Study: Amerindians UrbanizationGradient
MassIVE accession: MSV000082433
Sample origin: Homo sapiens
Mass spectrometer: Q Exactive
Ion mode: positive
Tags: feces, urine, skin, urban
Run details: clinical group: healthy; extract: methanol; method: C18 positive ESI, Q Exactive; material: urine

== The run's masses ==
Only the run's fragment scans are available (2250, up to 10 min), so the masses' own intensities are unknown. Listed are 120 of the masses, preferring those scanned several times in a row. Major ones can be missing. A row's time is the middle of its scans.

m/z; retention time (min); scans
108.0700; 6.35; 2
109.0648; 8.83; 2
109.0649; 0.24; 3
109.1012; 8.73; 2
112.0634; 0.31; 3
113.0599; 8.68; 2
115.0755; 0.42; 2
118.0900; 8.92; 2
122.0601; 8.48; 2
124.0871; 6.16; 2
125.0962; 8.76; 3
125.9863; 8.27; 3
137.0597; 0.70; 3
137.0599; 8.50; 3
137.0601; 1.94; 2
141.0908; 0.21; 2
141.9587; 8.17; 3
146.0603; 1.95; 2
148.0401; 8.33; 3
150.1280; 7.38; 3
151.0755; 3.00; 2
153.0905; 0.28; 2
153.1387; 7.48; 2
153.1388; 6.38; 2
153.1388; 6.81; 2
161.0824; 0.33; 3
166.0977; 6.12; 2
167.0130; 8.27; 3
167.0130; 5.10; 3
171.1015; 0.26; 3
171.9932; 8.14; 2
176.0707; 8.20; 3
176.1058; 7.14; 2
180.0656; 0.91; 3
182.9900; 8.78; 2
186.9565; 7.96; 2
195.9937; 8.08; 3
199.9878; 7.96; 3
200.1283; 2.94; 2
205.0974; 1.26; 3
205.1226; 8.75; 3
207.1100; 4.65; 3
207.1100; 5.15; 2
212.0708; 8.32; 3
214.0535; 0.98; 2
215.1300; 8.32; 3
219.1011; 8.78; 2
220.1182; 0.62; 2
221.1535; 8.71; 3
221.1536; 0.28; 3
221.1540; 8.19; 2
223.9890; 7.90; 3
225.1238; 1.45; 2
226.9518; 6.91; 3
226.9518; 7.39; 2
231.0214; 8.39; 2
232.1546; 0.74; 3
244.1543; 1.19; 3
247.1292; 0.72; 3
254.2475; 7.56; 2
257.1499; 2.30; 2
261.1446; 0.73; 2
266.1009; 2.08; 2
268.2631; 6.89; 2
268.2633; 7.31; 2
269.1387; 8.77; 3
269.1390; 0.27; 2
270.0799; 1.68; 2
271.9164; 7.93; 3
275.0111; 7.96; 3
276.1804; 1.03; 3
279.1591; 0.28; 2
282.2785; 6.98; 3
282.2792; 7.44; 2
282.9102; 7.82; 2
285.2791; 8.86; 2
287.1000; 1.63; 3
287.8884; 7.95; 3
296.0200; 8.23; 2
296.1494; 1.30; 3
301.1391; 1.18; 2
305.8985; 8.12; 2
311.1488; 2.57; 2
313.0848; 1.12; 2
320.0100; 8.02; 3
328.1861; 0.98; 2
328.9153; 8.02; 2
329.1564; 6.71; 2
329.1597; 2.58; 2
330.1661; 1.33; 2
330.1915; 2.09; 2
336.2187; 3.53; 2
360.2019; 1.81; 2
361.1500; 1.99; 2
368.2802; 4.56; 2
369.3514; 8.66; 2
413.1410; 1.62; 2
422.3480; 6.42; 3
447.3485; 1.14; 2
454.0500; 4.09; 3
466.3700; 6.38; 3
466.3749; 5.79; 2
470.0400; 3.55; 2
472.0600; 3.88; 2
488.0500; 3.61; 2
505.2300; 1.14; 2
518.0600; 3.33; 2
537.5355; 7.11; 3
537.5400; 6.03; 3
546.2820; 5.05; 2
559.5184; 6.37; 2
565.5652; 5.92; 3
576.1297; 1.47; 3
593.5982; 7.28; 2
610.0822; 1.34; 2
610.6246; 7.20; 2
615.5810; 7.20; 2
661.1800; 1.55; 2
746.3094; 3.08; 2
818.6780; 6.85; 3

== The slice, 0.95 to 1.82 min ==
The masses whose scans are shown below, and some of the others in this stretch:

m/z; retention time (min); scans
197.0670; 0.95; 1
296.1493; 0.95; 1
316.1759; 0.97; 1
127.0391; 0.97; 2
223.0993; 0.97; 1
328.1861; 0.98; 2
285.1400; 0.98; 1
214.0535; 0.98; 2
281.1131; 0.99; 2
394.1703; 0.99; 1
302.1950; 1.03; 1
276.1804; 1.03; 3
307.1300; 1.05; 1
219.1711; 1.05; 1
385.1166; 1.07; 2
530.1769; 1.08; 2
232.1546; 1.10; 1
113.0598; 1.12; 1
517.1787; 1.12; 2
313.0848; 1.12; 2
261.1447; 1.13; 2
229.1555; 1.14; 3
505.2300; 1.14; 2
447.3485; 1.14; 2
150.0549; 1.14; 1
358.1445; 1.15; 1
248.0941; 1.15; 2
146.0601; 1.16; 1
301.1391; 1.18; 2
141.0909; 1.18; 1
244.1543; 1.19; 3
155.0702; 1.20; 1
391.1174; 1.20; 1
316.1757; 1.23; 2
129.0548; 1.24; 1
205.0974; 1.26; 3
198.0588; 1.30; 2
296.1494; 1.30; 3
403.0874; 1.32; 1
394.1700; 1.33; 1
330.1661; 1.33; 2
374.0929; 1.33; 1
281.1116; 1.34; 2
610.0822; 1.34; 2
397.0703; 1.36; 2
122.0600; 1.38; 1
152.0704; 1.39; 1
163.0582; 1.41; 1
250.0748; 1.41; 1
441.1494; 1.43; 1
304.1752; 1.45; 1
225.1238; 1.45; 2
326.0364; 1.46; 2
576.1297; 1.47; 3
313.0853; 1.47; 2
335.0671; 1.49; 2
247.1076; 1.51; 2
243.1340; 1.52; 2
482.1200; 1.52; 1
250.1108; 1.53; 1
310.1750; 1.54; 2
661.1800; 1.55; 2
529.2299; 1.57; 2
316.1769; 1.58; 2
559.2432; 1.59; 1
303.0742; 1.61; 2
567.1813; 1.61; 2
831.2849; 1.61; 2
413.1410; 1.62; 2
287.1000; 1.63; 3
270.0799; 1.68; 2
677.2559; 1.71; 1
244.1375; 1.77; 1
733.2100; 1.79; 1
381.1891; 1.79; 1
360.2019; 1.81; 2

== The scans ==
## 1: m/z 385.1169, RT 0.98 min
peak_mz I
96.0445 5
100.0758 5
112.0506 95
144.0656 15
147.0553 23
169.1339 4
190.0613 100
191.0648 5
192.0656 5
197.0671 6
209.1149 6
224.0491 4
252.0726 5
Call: Fragments with one fitting formula: 144.0656 C6H10NO3+, 112.0506 C4H6N3O+, 100.0758 C5H10NO+. No confident formula. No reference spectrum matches.

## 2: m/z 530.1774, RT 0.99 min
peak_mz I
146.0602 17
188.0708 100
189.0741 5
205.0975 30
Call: Ranked ion formulas (unconfirmed): C25H28N3O10+ 0.08. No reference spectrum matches.

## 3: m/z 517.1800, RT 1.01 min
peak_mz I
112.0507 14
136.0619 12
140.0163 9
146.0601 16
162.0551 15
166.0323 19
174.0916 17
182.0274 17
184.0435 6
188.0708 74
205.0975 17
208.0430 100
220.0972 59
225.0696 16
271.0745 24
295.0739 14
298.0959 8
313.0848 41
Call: Fragments with one fitting formula: 136.0619 C5H6N5+, 112.0507 C4H6N3O+. No confident formula. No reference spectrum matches.

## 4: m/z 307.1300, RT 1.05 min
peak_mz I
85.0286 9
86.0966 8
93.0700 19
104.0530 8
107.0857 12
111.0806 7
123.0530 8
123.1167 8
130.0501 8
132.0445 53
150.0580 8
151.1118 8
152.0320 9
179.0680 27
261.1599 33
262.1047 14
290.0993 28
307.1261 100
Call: Fragments with one fitting formula: 130.0501 C5H8NO3+, 123.1167 C9H15+, 111.0806 C7H11O+, 107.0857 C8H11+, 93.0700 C7H9+, 86.0966 C5H12N+, 85.0286 C4H5O2+. No confident formula. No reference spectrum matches.

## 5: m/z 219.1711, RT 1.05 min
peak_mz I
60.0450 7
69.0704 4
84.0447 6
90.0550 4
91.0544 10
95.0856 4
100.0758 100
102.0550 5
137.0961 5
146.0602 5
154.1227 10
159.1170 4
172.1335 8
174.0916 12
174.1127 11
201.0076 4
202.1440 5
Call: Ion formula probably C10H23N2O3+. Estimated probability 0.58.
Annotated peaks: 60.0450: C2H6NO+; 69.0704: C5H9+; 84.0447: C4H6NO+; 90.0550: C3H8NO2+; 91.0544: C7H7+; 95.0856: C7H11+; 100.0758: C5H10NO+; 102.0550: C4H8NO2+; 137.0961: C9H13O+; 154.1227: C9H16NO+; 172.1335: C9H18NO2+ loss of CH5NO; 174.1127: C8H16NO3+ loss of C2H7N; 202.1440: C10H20NO3+ loss of NH3

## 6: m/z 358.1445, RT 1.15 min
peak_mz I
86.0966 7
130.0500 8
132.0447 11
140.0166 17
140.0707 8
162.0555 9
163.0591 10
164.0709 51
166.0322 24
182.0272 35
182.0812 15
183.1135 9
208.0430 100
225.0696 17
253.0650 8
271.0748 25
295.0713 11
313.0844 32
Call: Ion formula probably C15H24N3O5S+. Estimated probability 0.70.
Annotated peaks: 86.0966: C5H12N+; 130.0500: C5H8NO3+; 132.0447: C8H6NO+; 140.0166: C6H6NOS+; 140.0707: C7H10NO2+; 162.0555: C9H8NO2+; 164.0709: C9H10NO2+; 166.0322: C8H8NOS+; 182.0272: C8H8NO2S+; 182.0812: C9H12NO3+; 183.1135: C9H15N2O2+; 208.0430: C10H10NO2S+; 225.0696: C10H13N2O2S+; 253.0650: C11H13N2O3S+; 271.0748: C11H15N2O4S+ loss of C4H9NO; 313.0844: C13H17N2O5S+ loss of C2H7N
Candidates for C15H20N2O5S [M+NH4]+, with the chance of each: CCOC(=O)C(CSc1cc(NC(C)=O)ccc1O)NC(C)=O (in silico): 0.11; something else: 0.89

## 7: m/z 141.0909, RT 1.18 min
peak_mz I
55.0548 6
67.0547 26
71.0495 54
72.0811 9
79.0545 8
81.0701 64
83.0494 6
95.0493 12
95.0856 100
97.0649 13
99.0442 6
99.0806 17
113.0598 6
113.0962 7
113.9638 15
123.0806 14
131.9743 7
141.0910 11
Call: Ion formula C8H13O2+; adduct and structure open. Estimated probability 1.00.
Annotated peaks: 55.0548: C4H7+ loss of C4H6O2; 67.0547: C5H7+ loss of C3H6O2; 71.0495: C4H7O+ loss of C4H6O; 79.0545: C6H7+ loss of C2H6O2; 81.0701: C6H9+ loss of C2H4O2; 83.0494: C5H7O+ loss of C3H6O; 95.0493: C6H7O+ loss of C2H6O; 95.0856: C7H11+ loss of CH2O2; 97.0649: C6H9O+ loss of C2H4O; 99.0442: C5H7O2+ loss of C3H6; 99.0806: C6H11O+ loss of C2H2O; 113.0598: C6H9O2+ loss of C2H4; 113.0962: C7H13O+ loss of CO; 123.0806: C8H11O+ loss of H2O; 141.0910: precursor

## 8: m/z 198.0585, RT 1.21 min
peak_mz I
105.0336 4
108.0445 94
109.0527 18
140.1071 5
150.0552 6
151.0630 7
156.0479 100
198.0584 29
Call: Ion formula C9H12NO2S+; adduct and structure open. Estimated probability 1.00.
Annotated peaks: 105.0336: C7H5O+ loss of C2H7NOS; 108.0445: C6H6NO+ loss of C3H6OS; 109.0527: C6H7NO+•; 150.0552: C8H8NO2+ loss of CH4S; 156.0479: C7H10NOS+ loss of C2H2O; 198.0584: precursor

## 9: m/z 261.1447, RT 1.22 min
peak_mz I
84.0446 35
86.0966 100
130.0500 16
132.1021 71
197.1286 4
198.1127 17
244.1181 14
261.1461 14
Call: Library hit: gamma-Glutamylleucine; C11H20N2O5; [M+H]+; CC(C)CC(NC(=O)CCC(N)C(=O)O)C(=O)O. Regioisomers cannot be ruled out by MS2.
Annotated peaks: 84.0446: C4H6NO+; 86.0966: C5H12N+; 130.0500: C5H8NO3+; 132.1021: C6H14NO2+; 198.1127: C10H16NO3+ loss of CH5NO2; 244.1181: C11H18NO5+ loss of NH3; 261.1461: precursor

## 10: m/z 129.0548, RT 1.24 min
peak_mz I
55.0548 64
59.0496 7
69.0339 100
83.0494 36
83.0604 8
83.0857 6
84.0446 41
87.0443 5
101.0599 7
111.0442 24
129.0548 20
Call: Likely formula C6H8O3 ([M+H]+, ion C6H9O3+). Estimated probability 0.96.
Annotated peaks: 55.0548: C4H7+ loss of C2H2O3; 59.0496: C3H7O+ loss of C3H2O2; 69.0339: C4H5O+ loss of C2H4O2; 83.0494: C5H7O+ loss of CH2O2; 87.0443: C4H7O2+ loss of C2H2O; 101.0599: C5H9O2+ loss of CO; 111.0442: C6H7O2+ loss of H2O; 129.0548: precursor
Candidates for C6H8O3 [M+H]+, with the chance of each: 2-Acetylbutyrolactone, CC(=O)C1CCOC1=O: 0.22; 5-acetyloxolan-2-one, CC(=O)C1CCC(=O)O1: 0.06; 3,3a,4,6a-tetrahydro-2H-furo[2,3-b]furan-5-one, O=C1CC2CCOC2O1: 0.06; something else: 0.66

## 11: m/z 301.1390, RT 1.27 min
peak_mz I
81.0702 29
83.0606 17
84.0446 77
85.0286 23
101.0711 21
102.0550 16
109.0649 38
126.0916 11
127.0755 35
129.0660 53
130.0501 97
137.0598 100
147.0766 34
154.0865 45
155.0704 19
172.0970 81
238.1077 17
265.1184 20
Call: Ion formula C13H21N2O6+; adduct and structure open. Estimated probability 1.00.
Annotated peaks: 81.0702: C6H9+; 83.0606: C4H7N2+; 84.0446: C4H6NO+; 85.0286: C4H5O2+; 101.0711: C4H9N2O+; 102.0550: C4H8NO2+; 109.0649: C7H9O+; 126.0916: C7H12NO+; 127.0755: C7H11O2+; 129.0660: C5H9N2O2+; 130.0501: C5H8NO3+; 137.0598: C8H9O2+; 147.0766: C5H11N2O3+; 154.0865: C8H12NO2+; 155.0704: C8H11O3+; 172.0970: C8H14NO3+; 238.1077: C12H16NO4+ loss of CH5NO2; 265.1184: C13H17N2O4+ loss of 2 H2O

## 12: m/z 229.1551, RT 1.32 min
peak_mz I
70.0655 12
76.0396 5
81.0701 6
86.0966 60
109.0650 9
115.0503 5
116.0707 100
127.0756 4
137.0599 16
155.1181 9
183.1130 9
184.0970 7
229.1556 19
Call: Tentative: H-Ile-Pro-OH (C11H20N2O3, [M+H]+), CCC(C)C(N)C(=O)N1CCCC1C(=O)O, or a close isomer.
Annotated peaks: 70.0655: C4H8N+; 86.0966: C5H12N+; 116.0707: C5H10NO2+; 183.1130: C9H15N2O2+ loss of C2H6O; 229.1556: precursor

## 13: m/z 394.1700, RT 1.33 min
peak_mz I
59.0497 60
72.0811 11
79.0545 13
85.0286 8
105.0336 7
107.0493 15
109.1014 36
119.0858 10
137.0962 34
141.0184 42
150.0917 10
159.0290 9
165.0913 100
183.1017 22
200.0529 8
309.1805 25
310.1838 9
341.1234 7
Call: Likely formula C16H24O10 ([M+NH4]+, ion C16H28NO10+). Estimated probability 0.96.
Annotated peaks: 59.0497: C3H7O+; 79.0545: C6H7+; 85.0286: C4H5O2+; 105.0336: C7H5O+; 107.0493: C7H7O+; 109.1014: C8H13+; 119.0858: C9H11+; 137.0962: C9H13O+; 141.0184: C6H5O4+; 150.0917: C9H12NO+; 159.0290: C6H7O5+; 165.0913: C10H13O2+; 183.1017: C10H15O3+; 341.1234: C16H21O8+ loss of 2 H2O + NH3

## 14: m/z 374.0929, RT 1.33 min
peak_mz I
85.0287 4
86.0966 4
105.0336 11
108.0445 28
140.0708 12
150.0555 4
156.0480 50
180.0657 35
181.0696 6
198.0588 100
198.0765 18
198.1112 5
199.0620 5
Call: Likely formula C15H19NO8S ([M+H]+, ion C15H20NO8S+). Estimated probability 0.95.
Annotated peaks: 85.0287: C4H5O2+; 86.0966: C5H12N+; 105.0336: C7H5O+; 108.0445: C6H6NO+; 140.0708: C7H10NO2+; 150.0555: C8H8NO2+; 156.0480: C7H10NOS+; 180.0657: C9H10NO3+; 198.0588: C9H12NO2S+; 198.0765: C9H12NO4+
Candidates for C15H19NO8S [M+H]+, with the chance of each: CSc1cc(NC(C)=O)ccc1OC1OC(C(=O)O)C(O)C(O)C1O: 0.45; CSc1cc(OC2OC(C(=O)O)C(O)C(O)C2O)ccc1NC(C)=O (in silico): 0.03; something else: 0.52

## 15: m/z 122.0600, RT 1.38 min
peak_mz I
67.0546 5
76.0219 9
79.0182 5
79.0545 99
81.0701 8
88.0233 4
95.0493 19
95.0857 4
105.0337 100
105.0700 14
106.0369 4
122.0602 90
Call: Ion formula C7H8NO+; adduct and structure open. Estimated probability 1.00. Class: Benzene and substituted derivatives.
Annotated peaks: 67.0546: C5H7+ loss of C2HNO; 79.0182: C5H3O+ loss of C2H5N; 79.0545: C6H7+ loss of HNCO; 95.0493: C6H7O+ loss of HCN; 105.0337: C7H5O+ loss of NH3; 122.0602: precursor

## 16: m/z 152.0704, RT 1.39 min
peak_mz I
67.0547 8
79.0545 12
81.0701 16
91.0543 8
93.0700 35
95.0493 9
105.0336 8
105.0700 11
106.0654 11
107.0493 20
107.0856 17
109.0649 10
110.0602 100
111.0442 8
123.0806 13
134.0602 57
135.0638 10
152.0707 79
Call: Ion formula C8H10NO2+; adduct and structure open. Estimated probability 1.00.
Annotated peaks: 67.0547: C5H7+ loss of C3H3NO2; 79.0545: C6H7+ loss of C2H3NO2; 81.0701: C6H9+ loss of C2HNO2; 91.0543: C7H7+ loss of CH3NO2; 93.0700: C7H9+ loss of CHNO2; 95.0493: C6H7O+ loss of C2H3NO; 105.0336: C7H5O+ loss of CH5NO; 106.0654: C7H8N+ loss of CH2O2; 107.0493: C7H7O+ loss of CH3NO; 109.0649: C7H9O+ loss of HNCO; 110.0602: C6H8NO+ loss of C2H2O; 111.0442: C6H7O2+ loss of C2H3N; 134.0602: C8H8NO+ loss of H2O; 152.0707: precursor

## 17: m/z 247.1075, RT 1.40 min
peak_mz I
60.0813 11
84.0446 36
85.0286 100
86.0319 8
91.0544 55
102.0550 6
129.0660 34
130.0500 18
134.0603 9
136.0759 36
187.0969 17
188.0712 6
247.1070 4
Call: Ion formula C13H15N2O3+; adduct and structure open. Estimated probability 0.96.
Annotated peaks: 60.0813: C3H10N+; 84.0446: C4H6NO+; 85.0286: C4H5O2+; 91.0544: C7H7+; 102.0550: C4H8NO2+; 129.0660: C5H9N2O2+; 130.0500: C5H8NO3+; 134.0603: C8H8NO+; 136.0759: C8H10NO+; 188.0712: C11H10NO2+ loss of C2H5NO; 247.1070: precursor

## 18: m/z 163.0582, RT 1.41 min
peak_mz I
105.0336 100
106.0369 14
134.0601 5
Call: Ion formula C9H8NO2+; adduct and structure open. What was isolated is the M+1 isotope of that ion. Estimated probability 0.97.

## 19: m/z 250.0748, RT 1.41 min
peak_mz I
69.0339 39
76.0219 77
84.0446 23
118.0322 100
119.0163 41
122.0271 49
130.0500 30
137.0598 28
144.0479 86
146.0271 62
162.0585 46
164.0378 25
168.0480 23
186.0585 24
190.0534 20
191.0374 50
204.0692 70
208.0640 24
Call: Likely formula C9H15NO5S ([M+H]+, ion C9H16NO5S+). Estimated probability 0.97.
Annotated peaks: 69.0339: C4H5O+; 76.0219: C2H6NS+; 84.0446: C4H6NO+; 118.0322: C4H8NOS+; 119.0163: C4H7O2S+; 122.0271: C3H8NO2S+; 130.0500: C5H8NO3+; 137.0598: C8H9O2+; 144.0479: C6H10NOS+; 146.0271: C5H8NO2S+; 162.0585: C6H12NO2S+ loss of C3H4O3; 164.0378: C5H10NO3S+ loss of C4H6O2; 168.0480: C8H10NOS+; 186.0585: C8H12NO2S+ loss of CH2O2 + H2O; 190.0534: C7H12NO3S+ loss of C2H4O2; 191.0374: C7H11O4S+ loss of C2H5NO; 204.0692: C8H14NO3S+ loss of CH2O2; 208.0640: C7H14NO4S+ loss of C2H2O
Candidates for C9H15NO5S [M+H]+, with the chance of each: CC(=O)NC(CSCC(C)C(=O)O)C(=O)O: 0.35; 3-[(2R)-2-acetamido-2-carboxyethyl]sulfanylbutanoic acid, CC(=O)NC(CSC(C)CC(=O)O)C(=O)O: 0.26; something else: 0.39

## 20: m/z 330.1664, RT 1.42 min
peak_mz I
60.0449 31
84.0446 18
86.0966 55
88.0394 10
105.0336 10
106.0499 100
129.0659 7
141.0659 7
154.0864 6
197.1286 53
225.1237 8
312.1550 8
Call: Ion formula C14H24N3O6+; adduct and structure open. Estimated probability 1.00. Class: Carboxylic acids and derivatives.
Annotated peaks: 60.0449: C2H6NO+; 84.0446: C4H6NO+; 86.0966: C5H12N+; 88.0394: C3H6NO2+; 105.0336: C7H5O+; 106.0499: C3H8NO3+; 129.0659: C5H9N2O2+; 141.0659: C6H9N2O2+; 154.0864: C8H12NO2+; 197.1286: C10H17N2O2+; 225.1237: C11H17N2O3+; 312.1550: C14H22N3O5+ loss of H2O
Candidates, with the chance of each: Glu-Leu-Ser, CC(C)CC(NC(=O)C(N)CCC(=O)O)C(=O)NC(CO)C(=O)O as [M+H-H2O]+: 0.12; CC(C)CC(NC(=O)C1CCC(=O)N1)C(=O)NC(CO)C(=O)O as [M+H]+ (in silico): 0.07; Glu-Ile-Ser, CCC(C)C(NC(=O)C(N)CCC(=O)O)C(=O)NC(CO)C(=O)O as [M+H-H2O]+: 0.04; something else: 0.77

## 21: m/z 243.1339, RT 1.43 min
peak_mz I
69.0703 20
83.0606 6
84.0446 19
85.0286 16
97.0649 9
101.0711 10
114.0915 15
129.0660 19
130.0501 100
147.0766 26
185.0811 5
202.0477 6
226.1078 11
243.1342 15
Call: Likely formula C11H18N2O4 ([M+H]+, ion C11H19N2O4+). Estimated probability 0.74.
Annotated peaks: 69.0703: C5H9+; 83.0606: C4H7N2+; 84.0446: C4H6NO+; 85.0286: C4H5O2+; 97.0649: C6H9O+; 101.0711: C4H9N2O+; 114.0915: C6H12NO+; 129.0660: C5H9N2O2+; 130.0501: C5H8NO3+; 147.0766: C5H11N2O3+ loss of C6H8O; 185.0811: C9H13O4+ loss of C2H6N2; 226.1078: C11H16NO4+ loss of NH3; 243.1342: precursor

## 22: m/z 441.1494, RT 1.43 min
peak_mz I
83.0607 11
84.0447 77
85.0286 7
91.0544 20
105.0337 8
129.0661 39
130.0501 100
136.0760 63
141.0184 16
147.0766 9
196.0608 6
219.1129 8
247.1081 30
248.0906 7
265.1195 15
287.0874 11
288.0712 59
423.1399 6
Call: Likely formula C19H24N2O10 ([M+H]+, ion C19H25N2O10+). Estimated probability 0.98.
Annotated peaks: 83.0607: C4H7N2+; 84.0447: C4H6NO+; 85.0286: C4H5O2+; 91.0544: C7H7+; 105.0337: C7H5O+; 129.0661: C5H9N2O2+; 130.0501: C5H8NO3+; 136.0760: C8H10NO+; 141.0184: C6H5O4+; 147.0766: C5H11N2O3+; 196.0608: C9H10NO4+; 219.1129: C12H15N2O2+; 247.1081: C13H15N2O3+; 265.1195: C13H17N2O4+; 287.0874: C11H15N2O7+; 288.0712: C11H14NO8+; 423.1399: C19H23N2O9+ loss of H2O
Candidates for C19H24N2O10 [M+H]+, with the chance of each: NC(=O)CCC(NC(=O)Cc1ccccc1)C(=O)OC1OC(C(=O)O)C(O)C(O)C1O (in silico): 0.13; something else: 0.87

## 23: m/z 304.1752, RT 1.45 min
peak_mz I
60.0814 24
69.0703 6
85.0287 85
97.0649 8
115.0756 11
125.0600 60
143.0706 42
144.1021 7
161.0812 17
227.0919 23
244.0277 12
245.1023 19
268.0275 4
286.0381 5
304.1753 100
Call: acylcarnitine; CAR 7:1;O2; C14H25NO6; [M+H]+.
Annotated peaks: 60.0814: C3H10N+; 69.0703: C5H9+; 85.0287: C4H5O2+; 97.0649: C6H9O+; 115.0756: C6H11O2+; 125.0600: C7H9O2+; 143.0706: C7H11O3+; 144.1021: C7H14NO2+; 161.0812: C7H13O4+; 227.0919: C11H15O5+; 245.1023: C11H17O6+ loss of C3H9N; 304.1753: precursor

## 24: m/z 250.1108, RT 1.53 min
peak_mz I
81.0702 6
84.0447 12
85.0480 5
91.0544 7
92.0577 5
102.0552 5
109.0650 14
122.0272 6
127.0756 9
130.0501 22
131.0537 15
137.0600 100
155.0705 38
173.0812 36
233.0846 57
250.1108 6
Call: Ion formula C10H20NO4S+; adduct and structure open. Estimated probability 0.98.
Annotated peaks: 81.0702: C6H9+; 91.0544: C7H7+; 109.0650: C7H9O+; 127.0756: C7H11O2+; 131.0537: C6H11OS+; 137.0600: C8H9O2+; 155.0705: C8H11O3+; 173.0812: C8H13O4+ loss of C2H7NS; 233.0846: C10H17O4S+ loss of NH3; 250.1108: precursor

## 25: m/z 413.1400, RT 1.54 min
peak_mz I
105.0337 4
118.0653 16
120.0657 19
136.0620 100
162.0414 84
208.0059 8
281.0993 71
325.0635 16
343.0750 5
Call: [M+H]+ of C15H20N6O8. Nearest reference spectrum N6-Threonylcarbamoyladenosine, CC(O)C(NC(=O)Nc1ncnc2c1ncn2C1OC(CO)C(O)C1O)C(=O)O; the fit is partial, so an isomer is as likely.
Annotated peaks: 120.0657: C4H10NO3+; 136.0620: C5H6N5+; 162.0414: C6H4N5O+; 281.0993: C10H13N6O4+

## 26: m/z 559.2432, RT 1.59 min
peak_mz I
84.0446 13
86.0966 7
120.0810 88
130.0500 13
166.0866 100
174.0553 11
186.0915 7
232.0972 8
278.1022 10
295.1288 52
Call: C33H36FN2O3S+ fits the precursor's mass; [M+H]+ of C33H35FN2O3S. Structure not assigned.
Annotated peaks: 84.0446: C4H6NO+; 86.0966: C5H12N+; 120.0810: C8H10N+; 130.0500: C5H8NO3+; 166.0866: C9H12NO2+; 174.0553: C10H8NO2+; 186.0915: C12H12NO+; 232.0972: C13H14NO3+; 278.1022: C15H17FNOS+; 295.1288: C15H20FN2OS+

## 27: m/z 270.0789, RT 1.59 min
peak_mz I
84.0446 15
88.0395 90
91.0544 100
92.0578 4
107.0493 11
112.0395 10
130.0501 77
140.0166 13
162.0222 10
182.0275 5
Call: Likely formula C12H15NO4S ([M+H]+, ion C12H16NO4S+). Estimated probability 0.74.
Annotated peaks: 84.0446: C4H6NO+; 88.0395: C3H6NO2+; 91.0544: C7H7+; 107.0493: C7H7O+; 112.0395: C5H6NO2+; 130.0501: C5H8NO3+; 140.0166: C6H6NOS+; 162.0222: C5H8NO3S+; 182.0275: C8H8NO2S+ loss of C4H8O2
Candidates for C12H15NO4S [M+H]+, with the chance of each: 2-acetamido-3-benzylsulfinylpropanoic acid, CC(=O)NC(C[S+]([O-])Cc1ccccc1)C(=O)O: 0.34; something else: 0.66

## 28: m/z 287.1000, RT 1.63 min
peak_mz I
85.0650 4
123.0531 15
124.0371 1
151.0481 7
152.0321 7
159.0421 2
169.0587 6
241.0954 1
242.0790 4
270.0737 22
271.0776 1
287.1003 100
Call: Level 2: Phenylacetylglutamine | C13H16N2O4 | [M+Na]+ | NC(=O)CCC(NC(=O)Cc1ccccc1)C(=O)O.
Annotated peaks: 123.0531: C4H8N2NaO+; 151.0481: C5H8N2NaO2+; 152.0321: C5H7NNaO3+; 169.0587: C5H10N2NaO3+; 270.0737: C13H13NNaO4+ loss of NH3; 287.1003: precursor

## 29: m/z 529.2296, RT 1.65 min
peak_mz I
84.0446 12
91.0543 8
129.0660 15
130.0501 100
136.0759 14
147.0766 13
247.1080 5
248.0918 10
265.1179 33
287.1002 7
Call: Appears at about the same time as scan 28, and the two masses fit one molecule, C13H16N2O4, as [M+Na]+ there and [2M+H]+ here. The ion is then C26H33N4O8+.
Annotated peaks: 84.0446: C4H6NO+; 91.0543: C7H7+; 129.0660: C5H9N2O2+; 130.0501: C5H8NO3+; 136.0759: C8H10NO+; 147.0766: C5H11N2O3+; 247.1080: C13H15N2O3+; 248.0918: C13H14NO4+; 265.1179: C13H17N2O4+

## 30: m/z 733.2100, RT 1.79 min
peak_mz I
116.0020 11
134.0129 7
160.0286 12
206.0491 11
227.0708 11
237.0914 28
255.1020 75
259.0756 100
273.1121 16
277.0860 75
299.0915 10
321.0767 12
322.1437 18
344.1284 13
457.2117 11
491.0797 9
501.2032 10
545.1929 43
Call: No confident formula. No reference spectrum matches.

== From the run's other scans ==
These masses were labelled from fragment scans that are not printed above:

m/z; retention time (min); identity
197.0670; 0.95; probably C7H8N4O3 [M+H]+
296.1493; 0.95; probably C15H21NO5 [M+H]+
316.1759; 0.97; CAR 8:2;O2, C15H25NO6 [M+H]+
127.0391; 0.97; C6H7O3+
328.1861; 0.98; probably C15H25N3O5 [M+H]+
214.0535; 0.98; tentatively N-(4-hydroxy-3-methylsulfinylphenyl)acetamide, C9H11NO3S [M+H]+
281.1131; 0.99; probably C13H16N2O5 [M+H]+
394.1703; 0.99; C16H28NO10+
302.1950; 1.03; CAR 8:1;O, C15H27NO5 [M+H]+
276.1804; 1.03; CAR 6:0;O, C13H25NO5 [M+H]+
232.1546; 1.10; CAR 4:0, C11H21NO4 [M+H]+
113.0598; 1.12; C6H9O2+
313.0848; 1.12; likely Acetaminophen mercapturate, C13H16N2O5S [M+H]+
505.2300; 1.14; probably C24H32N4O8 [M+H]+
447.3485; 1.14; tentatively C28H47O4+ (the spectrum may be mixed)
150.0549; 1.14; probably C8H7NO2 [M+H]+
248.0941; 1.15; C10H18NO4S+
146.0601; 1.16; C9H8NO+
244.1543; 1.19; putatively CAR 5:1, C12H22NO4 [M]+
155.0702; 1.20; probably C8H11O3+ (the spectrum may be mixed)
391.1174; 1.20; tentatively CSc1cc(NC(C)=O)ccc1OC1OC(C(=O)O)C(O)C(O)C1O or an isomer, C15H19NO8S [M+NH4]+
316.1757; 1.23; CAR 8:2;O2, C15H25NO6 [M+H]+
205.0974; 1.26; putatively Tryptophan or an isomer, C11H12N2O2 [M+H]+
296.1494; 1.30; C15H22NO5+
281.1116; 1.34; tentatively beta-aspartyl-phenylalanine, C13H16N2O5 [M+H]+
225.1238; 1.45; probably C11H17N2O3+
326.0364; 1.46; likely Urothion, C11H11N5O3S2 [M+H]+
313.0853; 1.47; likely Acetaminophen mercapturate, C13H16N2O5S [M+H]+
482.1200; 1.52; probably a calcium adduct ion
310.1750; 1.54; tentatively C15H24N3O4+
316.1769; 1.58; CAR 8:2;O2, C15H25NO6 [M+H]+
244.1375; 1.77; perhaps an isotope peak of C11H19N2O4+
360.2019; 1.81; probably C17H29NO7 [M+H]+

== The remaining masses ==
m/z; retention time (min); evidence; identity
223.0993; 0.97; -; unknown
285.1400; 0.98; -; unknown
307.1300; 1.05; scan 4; unknown
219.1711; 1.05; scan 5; tentatively C10H23N2O3+
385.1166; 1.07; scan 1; unknown
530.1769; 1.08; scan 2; unknown
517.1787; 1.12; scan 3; unknown
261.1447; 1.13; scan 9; putatively gamma-Glutamylleucine or an isomer, C11H20N2O5 [M+H]+
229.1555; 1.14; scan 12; tentatively H-Ile-Pro-OH or an isomer, C11H20N2O3 [M+H]+
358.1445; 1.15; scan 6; tentatively C15H24N3O5S+
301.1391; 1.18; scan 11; C13H21N2O6+
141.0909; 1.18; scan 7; C8H13O2+
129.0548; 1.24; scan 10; probably C6H8O3 [M+H]+
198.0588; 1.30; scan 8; C9H12NO2S+
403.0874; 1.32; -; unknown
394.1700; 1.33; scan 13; probably C16H24O10 [M+NH4]+
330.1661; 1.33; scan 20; C14H24N3O6+
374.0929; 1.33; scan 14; probably C15H19NO8S [M+H]+
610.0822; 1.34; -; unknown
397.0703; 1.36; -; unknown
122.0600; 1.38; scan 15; C7H8NO+
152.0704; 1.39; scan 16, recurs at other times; C8H10NO2+ (perhaps background, or a peak's tail)
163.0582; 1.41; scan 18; perhaps an isotope peak of C9H8NO2+
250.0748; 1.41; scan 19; probably C9H15NO5S [M+H]+
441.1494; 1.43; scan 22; probably C19H24N2O10 [M+H]+
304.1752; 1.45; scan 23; CAR 7:1;O2, C14H25NO6 [M+H]+
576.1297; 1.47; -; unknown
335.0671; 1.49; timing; probably [M+Na]+ of the molecule that gives 313.0853 (likely Acetaminophen mercapturate)
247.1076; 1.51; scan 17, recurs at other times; C13H15N2O3+ (perhaps background, or a peak's tail)
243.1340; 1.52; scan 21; probably C11H18N2O4 [M+H]+
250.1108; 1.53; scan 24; C10H20NO4S+
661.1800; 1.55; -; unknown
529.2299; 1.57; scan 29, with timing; probably [2M+H]+ of the molecule that gives 287.1000 (putatively Phenylacetylglutamine)
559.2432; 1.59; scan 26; probably C33H35FN2O3S [M+H]+
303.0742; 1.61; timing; probably [M+K]+ of the molecule that gives 287.1000 (putatively Phenylacetylglutamine)
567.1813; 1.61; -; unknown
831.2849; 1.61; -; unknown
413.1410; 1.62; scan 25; tentatively N6-Threonylcarbamoyladenosine or an isomer, C15H20N6O8 [M+H]+
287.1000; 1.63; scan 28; putatively Phenylacetylglutamine, C13H16N2O4 [M+Na]+
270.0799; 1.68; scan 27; probably C12H15NO4S [M+H]+
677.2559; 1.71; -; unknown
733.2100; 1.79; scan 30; unknown
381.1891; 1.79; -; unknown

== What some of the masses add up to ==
- At 1.47 min, 2 masses probably come from one molecule, likely Acetaminophen mercapturate (C13H16N2O5S): 313.0853 [M+H]+ and 335.0671 [M+Na]+.
- At 1.63 min, 3 masses probably come from one molecule, putatively Phenylacetylglutamine (C13H16N2O4): 287.1000 [M+Na]+, 303.0742 [M+K]+ and 529.2299 [2M+H]+.